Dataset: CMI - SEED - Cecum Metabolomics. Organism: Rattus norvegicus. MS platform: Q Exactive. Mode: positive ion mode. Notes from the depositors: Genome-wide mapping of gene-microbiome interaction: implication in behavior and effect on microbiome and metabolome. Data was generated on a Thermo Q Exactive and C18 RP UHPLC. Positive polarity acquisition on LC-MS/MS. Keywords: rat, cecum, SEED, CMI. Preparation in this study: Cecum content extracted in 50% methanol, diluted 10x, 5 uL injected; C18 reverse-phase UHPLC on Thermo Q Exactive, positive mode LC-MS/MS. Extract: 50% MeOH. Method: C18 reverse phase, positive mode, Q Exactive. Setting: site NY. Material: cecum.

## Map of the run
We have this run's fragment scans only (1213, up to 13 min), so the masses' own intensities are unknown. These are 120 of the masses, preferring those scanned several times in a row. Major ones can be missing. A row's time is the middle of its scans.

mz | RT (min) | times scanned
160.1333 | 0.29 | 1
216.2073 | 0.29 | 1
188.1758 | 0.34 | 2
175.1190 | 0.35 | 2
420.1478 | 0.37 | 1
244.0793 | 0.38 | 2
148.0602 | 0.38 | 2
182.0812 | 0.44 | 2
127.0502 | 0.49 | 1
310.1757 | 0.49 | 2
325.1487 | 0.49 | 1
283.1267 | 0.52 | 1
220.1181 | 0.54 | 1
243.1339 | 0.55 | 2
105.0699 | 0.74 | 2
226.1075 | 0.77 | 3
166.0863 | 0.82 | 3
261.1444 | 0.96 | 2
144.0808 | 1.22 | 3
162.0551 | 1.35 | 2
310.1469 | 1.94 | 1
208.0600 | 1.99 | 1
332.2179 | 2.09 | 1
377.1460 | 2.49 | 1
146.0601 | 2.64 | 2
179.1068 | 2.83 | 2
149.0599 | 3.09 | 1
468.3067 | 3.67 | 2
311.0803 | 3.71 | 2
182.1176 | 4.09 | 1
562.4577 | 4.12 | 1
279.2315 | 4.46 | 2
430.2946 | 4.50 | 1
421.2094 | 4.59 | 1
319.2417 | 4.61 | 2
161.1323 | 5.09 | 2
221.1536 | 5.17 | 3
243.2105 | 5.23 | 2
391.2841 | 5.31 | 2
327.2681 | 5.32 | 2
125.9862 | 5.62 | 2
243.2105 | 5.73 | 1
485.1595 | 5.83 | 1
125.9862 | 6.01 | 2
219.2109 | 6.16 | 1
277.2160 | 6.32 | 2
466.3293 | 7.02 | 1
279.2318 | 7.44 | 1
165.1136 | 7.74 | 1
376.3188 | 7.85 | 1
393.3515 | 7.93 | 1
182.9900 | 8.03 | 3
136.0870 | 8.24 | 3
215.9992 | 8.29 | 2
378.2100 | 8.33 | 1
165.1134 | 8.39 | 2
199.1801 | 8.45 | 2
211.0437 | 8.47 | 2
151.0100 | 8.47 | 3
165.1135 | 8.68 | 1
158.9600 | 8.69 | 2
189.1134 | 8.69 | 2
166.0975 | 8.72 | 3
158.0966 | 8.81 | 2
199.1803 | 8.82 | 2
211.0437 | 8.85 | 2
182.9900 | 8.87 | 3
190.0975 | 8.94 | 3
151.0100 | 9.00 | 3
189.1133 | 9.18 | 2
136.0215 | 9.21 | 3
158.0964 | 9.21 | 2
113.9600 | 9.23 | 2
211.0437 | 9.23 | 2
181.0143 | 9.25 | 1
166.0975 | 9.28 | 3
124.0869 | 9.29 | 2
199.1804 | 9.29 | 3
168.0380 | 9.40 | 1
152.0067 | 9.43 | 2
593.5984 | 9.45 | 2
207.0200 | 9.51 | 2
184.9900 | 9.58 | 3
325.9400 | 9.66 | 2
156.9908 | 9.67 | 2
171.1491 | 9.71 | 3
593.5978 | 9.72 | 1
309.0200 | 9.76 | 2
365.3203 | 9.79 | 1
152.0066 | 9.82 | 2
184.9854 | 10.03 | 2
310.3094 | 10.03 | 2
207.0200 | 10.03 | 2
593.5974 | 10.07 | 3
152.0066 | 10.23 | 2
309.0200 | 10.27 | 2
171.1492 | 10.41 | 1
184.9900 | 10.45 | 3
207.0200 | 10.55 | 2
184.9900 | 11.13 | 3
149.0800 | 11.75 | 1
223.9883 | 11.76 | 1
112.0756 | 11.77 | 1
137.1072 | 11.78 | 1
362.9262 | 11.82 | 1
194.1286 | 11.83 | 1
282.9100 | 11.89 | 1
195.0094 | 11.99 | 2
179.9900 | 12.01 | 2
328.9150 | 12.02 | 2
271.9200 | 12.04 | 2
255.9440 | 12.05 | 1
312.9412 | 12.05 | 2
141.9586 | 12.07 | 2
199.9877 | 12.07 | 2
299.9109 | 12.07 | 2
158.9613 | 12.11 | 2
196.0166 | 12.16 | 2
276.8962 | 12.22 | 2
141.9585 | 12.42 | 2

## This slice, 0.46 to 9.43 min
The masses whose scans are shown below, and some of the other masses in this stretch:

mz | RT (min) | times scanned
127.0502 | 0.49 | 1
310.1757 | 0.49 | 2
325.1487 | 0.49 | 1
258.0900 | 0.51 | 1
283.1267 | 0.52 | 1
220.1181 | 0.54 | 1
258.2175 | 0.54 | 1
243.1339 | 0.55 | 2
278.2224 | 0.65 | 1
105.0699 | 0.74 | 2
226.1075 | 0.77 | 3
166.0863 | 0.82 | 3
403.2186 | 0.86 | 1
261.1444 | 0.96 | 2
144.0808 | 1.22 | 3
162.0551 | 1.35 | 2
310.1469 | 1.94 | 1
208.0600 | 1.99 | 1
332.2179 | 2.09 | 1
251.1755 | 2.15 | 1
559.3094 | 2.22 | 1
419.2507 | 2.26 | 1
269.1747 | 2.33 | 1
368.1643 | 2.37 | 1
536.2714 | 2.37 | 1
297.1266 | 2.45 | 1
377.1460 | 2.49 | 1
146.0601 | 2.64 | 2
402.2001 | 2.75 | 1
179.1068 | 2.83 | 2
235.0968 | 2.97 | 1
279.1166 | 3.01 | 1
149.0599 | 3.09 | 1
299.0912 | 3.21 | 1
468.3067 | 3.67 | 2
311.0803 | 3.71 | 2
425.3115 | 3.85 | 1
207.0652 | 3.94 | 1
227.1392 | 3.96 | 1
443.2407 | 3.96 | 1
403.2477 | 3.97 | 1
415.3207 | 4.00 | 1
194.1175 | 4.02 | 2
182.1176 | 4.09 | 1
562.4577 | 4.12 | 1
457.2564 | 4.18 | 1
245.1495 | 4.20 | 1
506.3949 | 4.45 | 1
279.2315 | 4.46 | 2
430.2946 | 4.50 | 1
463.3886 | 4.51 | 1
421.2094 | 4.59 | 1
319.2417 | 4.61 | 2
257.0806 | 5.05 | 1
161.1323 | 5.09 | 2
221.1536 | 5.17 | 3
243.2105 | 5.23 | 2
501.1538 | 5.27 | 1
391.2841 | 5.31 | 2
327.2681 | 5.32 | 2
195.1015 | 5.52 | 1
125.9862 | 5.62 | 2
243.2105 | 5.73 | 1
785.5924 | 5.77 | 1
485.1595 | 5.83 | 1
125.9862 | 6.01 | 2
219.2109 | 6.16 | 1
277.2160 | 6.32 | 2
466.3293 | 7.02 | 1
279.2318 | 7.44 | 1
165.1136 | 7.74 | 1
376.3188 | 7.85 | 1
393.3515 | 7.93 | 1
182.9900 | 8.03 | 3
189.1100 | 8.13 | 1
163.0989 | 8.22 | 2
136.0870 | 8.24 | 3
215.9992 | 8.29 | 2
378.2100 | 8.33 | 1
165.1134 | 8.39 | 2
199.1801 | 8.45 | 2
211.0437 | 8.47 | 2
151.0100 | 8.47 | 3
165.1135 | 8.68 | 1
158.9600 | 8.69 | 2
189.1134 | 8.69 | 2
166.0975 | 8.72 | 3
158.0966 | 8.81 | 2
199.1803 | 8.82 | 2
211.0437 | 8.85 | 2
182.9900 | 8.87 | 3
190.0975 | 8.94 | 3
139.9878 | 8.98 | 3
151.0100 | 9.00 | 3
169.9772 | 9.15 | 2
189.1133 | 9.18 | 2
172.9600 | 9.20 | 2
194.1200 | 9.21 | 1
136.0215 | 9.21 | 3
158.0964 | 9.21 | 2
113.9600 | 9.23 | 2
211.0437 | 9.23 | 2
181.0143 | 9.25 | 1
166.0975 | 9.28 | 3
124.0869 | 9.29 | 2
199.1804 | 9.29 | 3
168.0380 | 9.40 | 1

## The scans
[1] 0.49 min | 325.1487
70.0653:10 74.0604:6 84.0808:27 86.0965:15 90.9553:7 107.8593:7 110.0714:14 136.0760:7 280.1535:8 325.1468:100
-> By mass alone: 136.0760 C8H10NO+, 110.0714 C5H8N3+, 86.0965 C5H12N+, 84.0808 C5H10N+, 70.0653 C4H8N+. Possible markers: 136.0760 (tyrosine immonium), 110.0714 (histidine immonium), 86.0965 (leucine or isoleucine immonium).

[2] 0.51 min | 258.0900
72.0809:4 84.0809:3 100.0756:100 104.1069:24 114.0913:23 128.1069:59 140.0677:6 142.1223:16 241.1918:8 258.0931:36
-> By mass alone: 142.1223 C8H16NO+, 128.1069 C7H14NO+, 114.0913 C6H12NO+, 104.1069 C5H14NO+, 100.0756 C5H10NO+. Possible markers: 104.1069 (choline). Ranked ion formulas (unconfirmed): C10H16N3O3S+ 0.34.

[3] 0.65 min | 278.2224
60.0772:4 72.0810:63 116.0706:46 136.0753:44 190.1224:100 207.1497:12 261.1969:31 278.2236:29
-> Likely formula C16H27N3O ([M+H]+, ion C16H28N3O+).
Possible structures for C16H27N3O [M+H]+ (probability): NCCCCNCCCNC(=O)CCc1ccccc1 (in silico) 0.14 | CCc1ccc(C(=O)NCCCNCCCCN)cc1 (in silico) 0.05 | NCCCNCCCCNC(=O)CCc1ccccc1 (in silico) 0.03 | something else 0.78

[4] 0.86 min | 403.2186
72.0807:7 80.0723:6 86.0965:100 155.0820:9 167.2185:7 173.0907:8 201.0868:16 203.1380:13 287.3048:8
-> Likely formula C17H30N4O7 ([M+H]+, ion C17H31N4O7+).

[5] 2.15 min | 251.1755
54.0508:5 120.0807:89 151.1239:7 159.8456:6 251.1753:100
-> The ion is C14H23N2O2+.
Possible structures for C14H22N2O2 [M+H]+ (probability): CN(Cc1cccc(CN)c1)C(=O)OC(C)(C)C 0.23 | N-(2-hydroxy-3-methylbutyl)-2-(N-methylanilino)acetamide, CC(C)C(O)CNC(=O)CN(C)c1ccccc1 0.03 | something else 0.74

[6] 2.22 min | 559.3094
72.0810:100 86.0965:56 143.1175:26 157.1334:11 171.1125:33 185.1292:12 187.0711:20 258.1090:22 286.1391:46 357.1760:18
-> Likely formula C24H42N6O9 ([M+H]+, ion C24H43N6O9+).

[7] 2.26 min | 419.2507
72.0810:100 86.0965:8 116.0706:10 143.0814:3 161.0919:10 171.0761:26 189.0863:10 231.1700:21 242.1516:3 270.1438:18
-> Likely formula C18H34N4O7 ([M+H]+, ion C18H35N4O7+).
Possible structures for C18H34N4O7 [M+H]+ (probability): CC(C)CC(NC(=O)C(NC(=O)C(NC(=O)C(N)CO)C(C)O)C(C)C)C(=O)O 0.22 | CCC(C)C(NC(=O)C(NC(=O)C(NC(=O)C(N)CO)C(C)O)C(C)C)C(=O)O (in silico) 0.03 | something else 0.75

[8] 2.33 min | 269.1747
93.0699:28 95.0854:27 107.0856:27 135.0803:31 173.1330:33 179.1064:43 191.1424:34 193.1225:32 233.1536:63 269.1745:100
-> Likely formula C15H24O4 ([M+H]+, ion C15H25O4+).
Possible structures for C15H24O4 [M+H]+ (probability): Deoxydihydro-artemisinin, CC1CCC2C(C)C(O)OC3OC4(C)CCC1C32O4 0.10 | CC1CCC2C(C)COC3OC4(C)CCC1C32OO4 0.03 | something else 0.87

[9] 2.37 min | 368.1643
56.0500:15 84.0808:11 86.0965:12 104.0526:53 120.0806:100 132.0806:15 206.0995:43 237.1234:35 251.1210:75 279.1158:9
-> Likely formula C17H25N3O4S ([M+H]+, ion C17H26N3O4S+).
Possible structures for C17H25N3O4S [M+H]+ (probability): Met-Phe-Ala, CSCCC(N)C(=O)NC(Cc1ccccc1)C(=O)NC(C)C(=O)O 0.47 | something else 0.53

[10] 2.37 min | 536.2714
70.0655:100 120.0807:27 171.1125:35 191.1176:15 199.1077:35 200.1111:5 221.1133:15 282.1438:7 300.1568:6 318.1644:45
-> Likely formula C25H37N5O8 ([M+H]+, ion C25H38N5O8+). This scan alone may not settle the call.

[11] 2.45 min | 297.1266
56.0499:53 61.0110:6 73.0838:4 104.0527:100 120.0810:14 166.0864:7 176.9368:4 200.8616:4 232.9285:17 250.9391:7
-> Formula C14H20N2O3S, ion [M+H]+. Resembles H-Met-Phe-OH (NC(CCSC)C(=O)NC(Cc1ccccc1)C(=O)O) but not peak for peak; possibly an isomer.

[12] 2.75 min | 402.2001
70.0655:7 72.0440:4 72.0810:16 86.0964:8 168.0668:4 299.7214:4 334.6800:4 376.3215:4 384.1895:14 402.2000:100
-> Losses from the precursor: H2O to 384.1895. Tentatively Thr-Ile-Phe, CCC(C)C(NC(=O)C(N)C(C)O)C(=O)NC(Cc1ccccc1)C(=O)O or a related isomer (C19H29N3O5, [M+Na]+). Another ion of the same compound would help confirm this.

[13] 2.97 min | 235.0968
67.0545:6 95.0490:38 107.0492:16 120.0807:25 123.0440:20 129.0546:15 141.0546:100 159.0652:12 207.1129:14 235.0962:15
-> By mass alone: 141.0546 C7H9O3+, 129.0546 C6H9O3+, 123.0440 C7H7O2+, 107.0492 C7H7O+, 95.0490 C6H7O+. Ranked ion formulas (unconfirmed): C13H15O4+ 0.74. If right, neutral C13H14O4, [M+H]+.

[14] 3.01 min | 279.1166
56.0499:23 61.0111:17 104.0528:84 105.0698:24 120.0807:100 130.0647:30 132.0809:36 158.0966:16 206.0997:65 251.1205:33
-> Best ion formula, uncertain: C14H19N2O2S+. Class: Carboxylic acids and derivatives.

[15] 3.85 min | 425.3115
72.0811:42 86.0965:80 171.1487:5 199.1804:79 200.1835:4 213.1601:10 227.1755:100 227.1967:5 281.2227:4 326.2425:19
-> Best ion formula, uncertain: C22H41N4O4+.

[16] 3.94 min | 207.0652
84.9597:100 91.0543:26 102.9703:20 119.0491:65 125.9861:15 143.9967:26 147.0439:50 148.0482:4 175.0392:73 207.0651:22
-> Losses from the precursor: CH4O to 175.0392, C2H4O2 to 147.0439. The ion is C11H11O4+. Class: Cinnamic acids and derivatives.

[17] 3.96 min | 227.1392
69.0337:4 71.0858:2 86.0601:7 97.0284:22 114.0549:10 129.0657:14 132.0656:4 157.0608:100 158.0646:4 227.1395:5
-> Tentatively pentobarbital, CCCC(C)C1(CC)C(=O)NC(=O)NC1=O (C11H18N2O3, [M+H]+). Class: Azolidines.
Possible structures for C11H18N2O3 [M+H]+ (probability): pentobarbital, CCCC(C)C1(CC)C(=O)NC(=O)NC1=O 0.57 | 5-ethyl-5-pentan-3-yl-1,3-diazinane-2,4,6-trione, CCC(CC)C1(CC)C(=O)NC(=O)NC1=O 0.06 | Amobarbital, CCC1(CCC(C)C)C(=O)N=C(O)NC1=O 0.06 | 5-ethyl-1-pentan-2-yl-1,3-diazinane-2,4,6-trione, CCCC(C)N1C(=O)NC(=O)C(CC)C1=O 0.05 | something else 0.26

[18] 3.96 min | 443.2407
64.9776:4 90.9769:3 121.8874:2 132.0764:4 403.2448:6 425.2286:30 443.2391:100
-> The ion is C24H36NaO6+. This scan alone may not settle the call.

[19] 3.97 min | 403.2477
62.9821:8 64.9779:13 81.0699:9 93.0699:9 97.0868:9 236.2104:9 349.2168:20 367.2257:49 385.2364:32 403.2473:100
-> Losses from the precursor: H2O to 385.2364, 2 H2O to 367.2257, 3 H2O to 349.2168. Likely formula C24H34O5 ([M+H]+, ion C24H35O5+).
Possible structures for C24H34O5 [M+H]+ (probability): Dehydrocholic acid, CC(CCC(=O)O)C1CCC2C3C(=O)CC4CC(=O)CCC4(C)C3CC(=O)C12C 0.09 | CC12CCC(O)CC1CCC1C2CCC2(C)C(c3ccoc(=O)c3)C(O)CC12O 0.06 | Bufogenin B, CC12CCC(O)CC1CCC1C2CCC2(C)C(c3ccc(=O)oc3)C(O)CC12O 0.06 | something else 0.79

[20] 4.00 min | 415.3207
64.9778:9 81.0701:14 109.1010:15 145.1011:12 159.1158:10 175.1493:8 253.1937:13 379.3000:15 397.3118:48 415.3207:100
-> Losses from the precursor: 2 H2O to 379.3000. The ion is C27H43O3+.

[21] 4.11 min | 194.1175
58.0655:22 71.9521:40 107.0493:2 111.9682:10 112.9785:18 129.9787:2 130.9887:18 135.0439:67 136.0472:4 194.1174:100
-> Losses from the precursor: C3H9N to 135.0439. Likely formula C11H16NO2 ([M]+, ion C11H16NO2+).
Possible structures for C11H16NO2 [M]+ (probability): (4-carboxyphenyl)methyl-trimethylazanium, C[N+](C)(C)Cc1ccc(C(=O)O)cc1 0.48 | (3-carboxyphenyl)methyl-trimethylazanium, C[N+](C)(C)Cc1cccc(C(=O)O)c1 0.03 | something else 0.49

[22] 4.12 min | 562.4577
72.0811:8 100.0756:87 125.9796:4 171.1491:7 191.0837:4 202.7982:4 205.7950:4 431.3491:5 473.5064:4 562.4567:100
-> Likely formula C33H59N3O4 ([M+H]+, ion C33H60N3O4+).
Possible structures for C33H59N3O4 [M+H]+ (probability): CC(=O)NCCCCNCCCNC(=O)CCC(C)C1CCC2C3CCC4CC(O)CCC4(C)C3CC(O)C12C 0.22 | CC(=O)NCCCCNCCCNC(=O)CCC(C)C1CCC2C3CC(O)C4CC(O)CCC4(C)C3CCC12C 0.19 | N-acetyl-spermidine-CDCA, CC(=O)NCCCCNCCCNC(=O)CCC(C)C1CCC2C3C(O)CC4CC(O)CCC4(C)C3CCC12C 0.16 | something else 0.43

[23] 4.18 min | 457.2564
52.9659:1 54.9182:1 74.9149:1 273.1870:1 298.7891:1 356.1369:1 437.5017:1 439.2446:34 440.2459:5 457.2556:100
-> Losses from the precursor: H2O to 439.2446. The ion is C25H38NaO6+. This scan alone may not settle the call.

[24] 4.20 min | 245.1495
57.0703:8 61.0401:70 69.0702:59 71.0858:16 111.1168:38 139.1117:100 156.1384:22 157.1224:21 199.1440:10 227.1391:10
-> Losses from the precursor: CH2O2 to 199.1440. Tentatively 2-(carbamoylcarbamoyl)-2-ethyl-3-methylhexanoic acid, CCCC(C)C(CC)(C(=O)O)C(=O)NC(N)=O (C11H20N2O4, [M+H]+).
Possible structures for C11H20N2O4 [M+H]+ (probability): 2-(carbamoylcarbamoyl)-2-ethyl-3-methylhexanoic acid, CCCC(C)C(CC)(C(=O)O)C(=O)NC(N)=O 0.67 | something else 0.33

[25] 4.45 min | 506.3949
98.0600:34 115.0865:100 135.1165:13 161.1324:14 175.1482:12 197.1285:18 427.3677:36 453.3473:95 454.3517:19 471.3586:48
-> Losses from the precursor: H2O + NH3 to 471.3586. The ion is C29H52N3O4+. Class: Steroids and steroid derivatives.
Possible structures for C29H51N3O4 [M+H]+ (probability): CC(CCC(=O)NCCCCNC(N)=O)C1CCC2C3CC(O)C4CC(O)CCC4(C)C3CCC12C 0.07 | CC(CCC(=O)NCCCCNC(N)=O)C1CCC2C3CCC4CC(O)CCC4(C)C3CC(O)C12C 0.05 | something else 0.88

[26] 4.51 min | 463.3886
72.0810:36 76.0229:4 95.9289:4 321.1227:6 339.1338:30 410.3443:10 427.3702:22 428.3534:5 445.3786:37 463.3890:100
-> Losses from the precursor: H2O to 445.3786. Likely formula C28H50N2O3 ([M+H]+, ion C28H51N2O3+).

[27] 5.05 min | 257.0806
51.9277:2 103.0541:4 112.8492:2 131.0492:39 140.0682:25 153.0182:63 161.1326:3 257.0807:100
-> Likely formula C15H12O4 ([M+H]+, ion C15H13O4+).
Possible structures for C15H12O4 [M+H]+ (probability): O=C1CC(=C2C=CCC=C2)Oc2cc(O)cc(O)c21 (in silico) 0.10 | Pinocembrin chalcone, O=C(C=Cc1ccccc1)c1c(O)cc(O)cc1O 0.07 | something else 0.83

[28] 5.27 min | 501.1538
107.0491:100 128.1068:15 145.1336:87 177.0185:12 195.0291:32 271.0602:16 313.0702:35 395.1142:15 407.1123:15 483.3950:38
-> Likely formula C29H24O8 ([M+H]+, ion C29H25O8+). This scan alone may not settle the call.
Possible structures for C29H24O8 [M+H]+ (probability): gericudranin D, O=C1c2c(O)c(Cc3ccc(O)cc3)c(O)c(Cc3ccc(O)cc3)c2OC(c2ccc(O)cc2)C1O 0.12 | something else 0.88

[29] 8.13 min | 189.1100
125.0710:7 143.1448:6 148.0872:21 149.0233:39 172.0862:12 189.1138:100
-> Unassigned.

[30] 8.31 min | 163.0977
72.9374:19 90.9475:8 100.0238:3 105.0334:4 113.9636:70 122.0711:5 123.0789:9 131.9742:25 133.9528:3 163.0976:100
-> Best ion formula, uncertain: C8H11N4+. This spectrum alone may not be enough to confirm it.

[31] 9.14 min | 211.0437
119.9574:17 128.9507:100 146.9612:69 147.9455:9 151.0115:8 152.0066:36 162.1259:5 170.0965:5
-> Reads as inorganic or metal-containing ion.

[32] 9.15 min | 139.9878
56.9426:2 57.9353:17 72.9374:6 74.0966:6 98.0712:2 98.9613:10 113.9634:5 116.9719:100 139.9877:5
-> Probably not a sample metabolite as such: nickel adduct ion, NiC4H6N2+.

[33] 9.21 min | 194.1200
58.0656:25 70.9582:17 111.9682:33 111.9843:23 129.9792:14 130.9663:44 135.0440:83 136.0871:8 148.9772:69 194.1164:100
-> Likely formula C11H15NO2 ([M+H]+, ion C11H16NO2+).

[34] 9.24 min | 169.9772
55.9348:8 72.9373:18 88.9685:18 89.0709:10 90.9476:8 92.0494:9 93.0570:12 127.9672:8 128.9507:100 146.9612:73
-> Reads as inorganic or metal-containing ion.

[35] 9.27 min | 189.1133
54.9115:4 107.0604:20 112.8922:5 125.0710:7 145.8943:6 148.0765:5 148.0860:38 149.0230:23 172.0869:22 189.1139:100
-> Losses from the precursor: NH3 to 172.0869. The ion is C10H13N4+. This scan alone may not settle the call.

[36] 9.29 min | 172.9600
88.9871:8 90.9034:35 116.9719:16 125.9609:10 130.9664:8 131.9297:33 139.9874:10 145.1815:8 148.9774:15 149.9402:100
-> Reads as inorganic or metal-containing ion.

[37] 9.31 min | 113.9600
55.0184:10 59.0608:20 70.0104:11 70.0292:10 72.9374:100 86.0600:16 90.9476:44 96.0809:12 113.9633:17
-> Reads as inorganic or metal-containing ion.

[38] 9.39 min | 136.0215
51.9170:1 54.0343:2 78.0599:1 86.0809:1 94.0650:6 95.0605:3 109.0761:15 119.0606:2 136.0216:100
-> Best ion formula, uncertain: C7H6NS+.

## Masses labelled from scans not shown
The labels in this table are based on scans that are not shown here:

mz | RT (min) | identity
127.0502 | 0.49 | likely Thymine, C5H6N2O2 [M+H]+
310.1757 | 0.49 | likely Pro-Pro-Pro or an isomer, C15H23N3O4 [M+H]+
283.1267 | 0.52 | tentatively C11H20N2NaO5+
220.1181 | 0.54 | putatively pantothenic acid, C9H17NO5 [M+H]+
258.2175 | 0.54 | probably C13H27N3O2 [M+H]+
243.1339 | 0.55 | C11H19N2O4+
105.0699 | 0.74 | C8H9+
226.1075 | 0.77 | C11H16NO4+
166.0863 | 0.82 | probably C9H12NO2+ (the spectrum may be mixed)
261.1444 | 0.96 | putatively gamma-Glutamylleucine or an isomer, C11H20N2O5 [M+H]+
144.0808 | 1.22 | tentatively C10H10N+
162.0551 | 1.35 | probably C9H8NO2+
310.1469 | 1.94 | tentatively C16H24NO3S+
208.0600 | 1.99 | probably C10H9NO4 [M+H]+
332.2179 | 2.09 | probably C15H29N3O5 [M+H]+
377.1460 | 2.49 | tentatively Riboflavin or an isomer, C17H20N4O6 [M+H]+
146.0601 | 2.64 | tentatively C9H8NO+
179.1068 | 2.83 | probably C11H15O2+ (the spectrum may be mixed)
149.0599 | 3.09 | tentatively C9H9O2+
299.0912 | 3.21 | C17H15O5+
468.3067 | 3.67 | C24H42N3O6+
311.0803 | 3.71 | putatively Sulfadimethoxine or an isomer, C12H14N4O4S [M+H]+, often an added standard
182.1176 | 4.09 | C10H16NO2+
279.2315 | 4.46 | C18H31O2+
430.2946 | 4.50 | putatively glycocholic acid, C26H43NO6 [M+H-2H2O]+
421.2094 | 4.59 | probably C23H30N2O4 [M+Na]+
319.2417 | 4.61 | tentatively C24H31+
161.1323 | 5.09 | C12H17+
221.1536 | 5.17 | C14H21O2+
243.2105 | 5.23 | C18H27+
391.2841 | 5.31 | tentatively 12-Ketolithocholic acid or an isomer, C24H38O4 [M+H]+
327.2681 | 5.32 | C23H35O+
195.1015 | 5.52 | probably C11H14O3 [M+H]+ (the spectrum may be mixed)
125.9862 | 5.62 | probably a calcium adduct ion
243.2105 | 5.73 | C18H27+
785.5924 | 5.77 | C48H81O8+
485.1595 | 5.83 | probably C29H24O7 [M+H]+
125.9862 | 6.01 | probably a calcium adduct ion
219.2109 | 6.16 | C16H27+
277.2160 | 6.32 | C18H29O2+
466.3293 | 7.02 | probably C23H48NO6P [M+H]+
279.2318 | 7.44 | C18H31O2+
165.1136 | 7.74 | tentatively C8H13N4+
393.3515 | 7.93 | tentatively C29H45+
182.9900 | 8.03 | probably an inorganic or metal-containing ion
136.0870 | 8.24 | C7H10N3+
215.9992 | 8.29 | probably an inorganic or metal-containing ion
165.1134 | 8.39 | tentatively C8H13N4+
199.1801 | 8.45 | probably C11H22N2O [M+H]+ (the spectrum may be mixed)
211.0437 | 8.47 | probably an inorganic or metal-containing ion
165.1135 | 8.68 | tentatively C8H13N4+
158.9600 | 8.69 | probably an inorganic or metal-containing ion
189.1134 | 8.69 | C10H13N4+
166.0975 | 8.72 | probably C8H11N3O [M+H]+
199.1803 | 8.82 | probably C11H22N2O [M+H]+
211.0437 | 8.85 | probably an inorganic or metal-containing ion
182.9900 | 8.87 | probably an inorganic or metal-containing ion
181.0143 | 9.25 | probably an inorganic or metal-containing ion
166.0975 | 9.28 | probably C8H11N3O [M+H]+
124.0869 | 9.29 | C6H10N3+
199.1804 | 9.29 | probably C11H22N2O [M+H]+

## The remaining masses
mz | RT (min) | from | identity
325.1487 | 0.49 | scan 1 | no label
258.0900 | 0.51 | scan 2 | no label
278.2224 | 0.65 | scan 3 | probably C16H27N3O [M+H]+
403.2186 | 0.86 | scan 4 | probably C17H30N4O7 [M+H]+
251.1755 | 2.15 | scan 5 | C14H23N2O2+
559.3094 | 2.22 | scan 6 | probably C24H42N6O9 [M+H]+
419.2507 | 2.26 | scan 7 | probably C18H34N4O7 [M+H]+
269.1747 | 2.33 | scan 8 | probably C15H24O4 [M+H]+
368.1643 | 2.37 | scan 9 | probably C17H25N3O4S [M+H]+
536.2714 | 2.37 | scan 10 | probably C25H37N5O8 [M+H]+
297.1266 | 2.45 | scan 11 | tentatively H-Met-Phe-OH or an isomer, C14H20N2O3S [M+H]+
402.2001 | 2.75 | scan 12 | tentatively Thr-Ile-Phe or an isomer, C19H29N3O5 [M+Na]+
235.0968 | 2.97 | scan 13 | no label
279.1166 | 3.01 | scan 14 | tentatively C14H19N2O2S+
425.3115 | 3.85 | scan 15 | tentatively C22H41N4O4+
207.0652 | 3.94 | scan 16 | C11H11O4+
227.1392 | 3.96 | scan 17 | tentatively pentobarbital, C11H18N2O3 [M+H]+
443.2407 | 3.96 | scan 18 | probably C24H36NaO6+
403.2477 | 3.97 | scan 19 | probably C24H34O5 [M+H]+
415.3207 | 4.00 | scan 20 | probably C27H43O3+
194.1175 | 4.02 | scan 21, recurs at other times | probably C11H16NO2 [M]+ (perhaps background, or a peak's tail)
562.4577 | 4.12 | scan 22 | probably C33H59N3O4 [M+H]+
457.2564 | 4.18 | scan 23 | probably C25H38NaO6+
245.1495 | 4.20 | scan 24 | tentatively 2-(carbamoylcarbamoyl)-2-ethyl-3-methylhexanoic acid, C11H20N2O4 [M+H]+
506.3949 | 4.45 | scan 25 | C29H52N3O4+
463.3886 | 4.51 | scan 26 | probably C28H50N2O3 [M+H]+
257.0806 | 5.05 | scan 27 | probably C15H12O4 [M+H]+
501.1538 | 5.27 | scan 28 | probably C29H24O8 [M+H]+
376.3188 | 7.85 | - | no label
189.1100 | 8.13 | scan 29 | no label
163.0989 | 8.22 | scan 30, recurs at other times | tentatively C8H11N4+ (perhaps background, or a peak's tail)
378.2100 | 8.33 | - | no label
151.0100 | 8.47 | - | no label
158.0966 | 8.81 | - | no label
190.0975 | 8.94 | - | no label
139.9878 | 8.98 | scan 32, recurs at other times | probably a nickel adduct ion (perhaps background, or a peak's tail)
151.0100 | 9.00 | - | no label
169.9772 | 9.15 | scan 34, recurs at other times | probably an inorganic or metal-containing ion (perhaps background, or a peak's tail)
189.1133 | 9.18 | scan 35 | probably C10H13N4+
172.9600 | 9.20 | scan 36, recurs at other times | probably an inorganic or metal-containing ion (perhaps background, or a peak's tail)
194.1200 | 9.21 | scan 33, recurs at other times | probably C11H15NO2 [M+H]+ (perhaps background, or a peak's tail)
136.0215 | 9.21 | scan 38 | tentatively C7H6NS+
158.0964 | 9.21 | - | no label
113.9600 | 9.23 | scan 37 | probably an inorganic or metal-containing ion
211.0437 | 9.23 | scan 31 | probably an inorganic or metal-containing ion
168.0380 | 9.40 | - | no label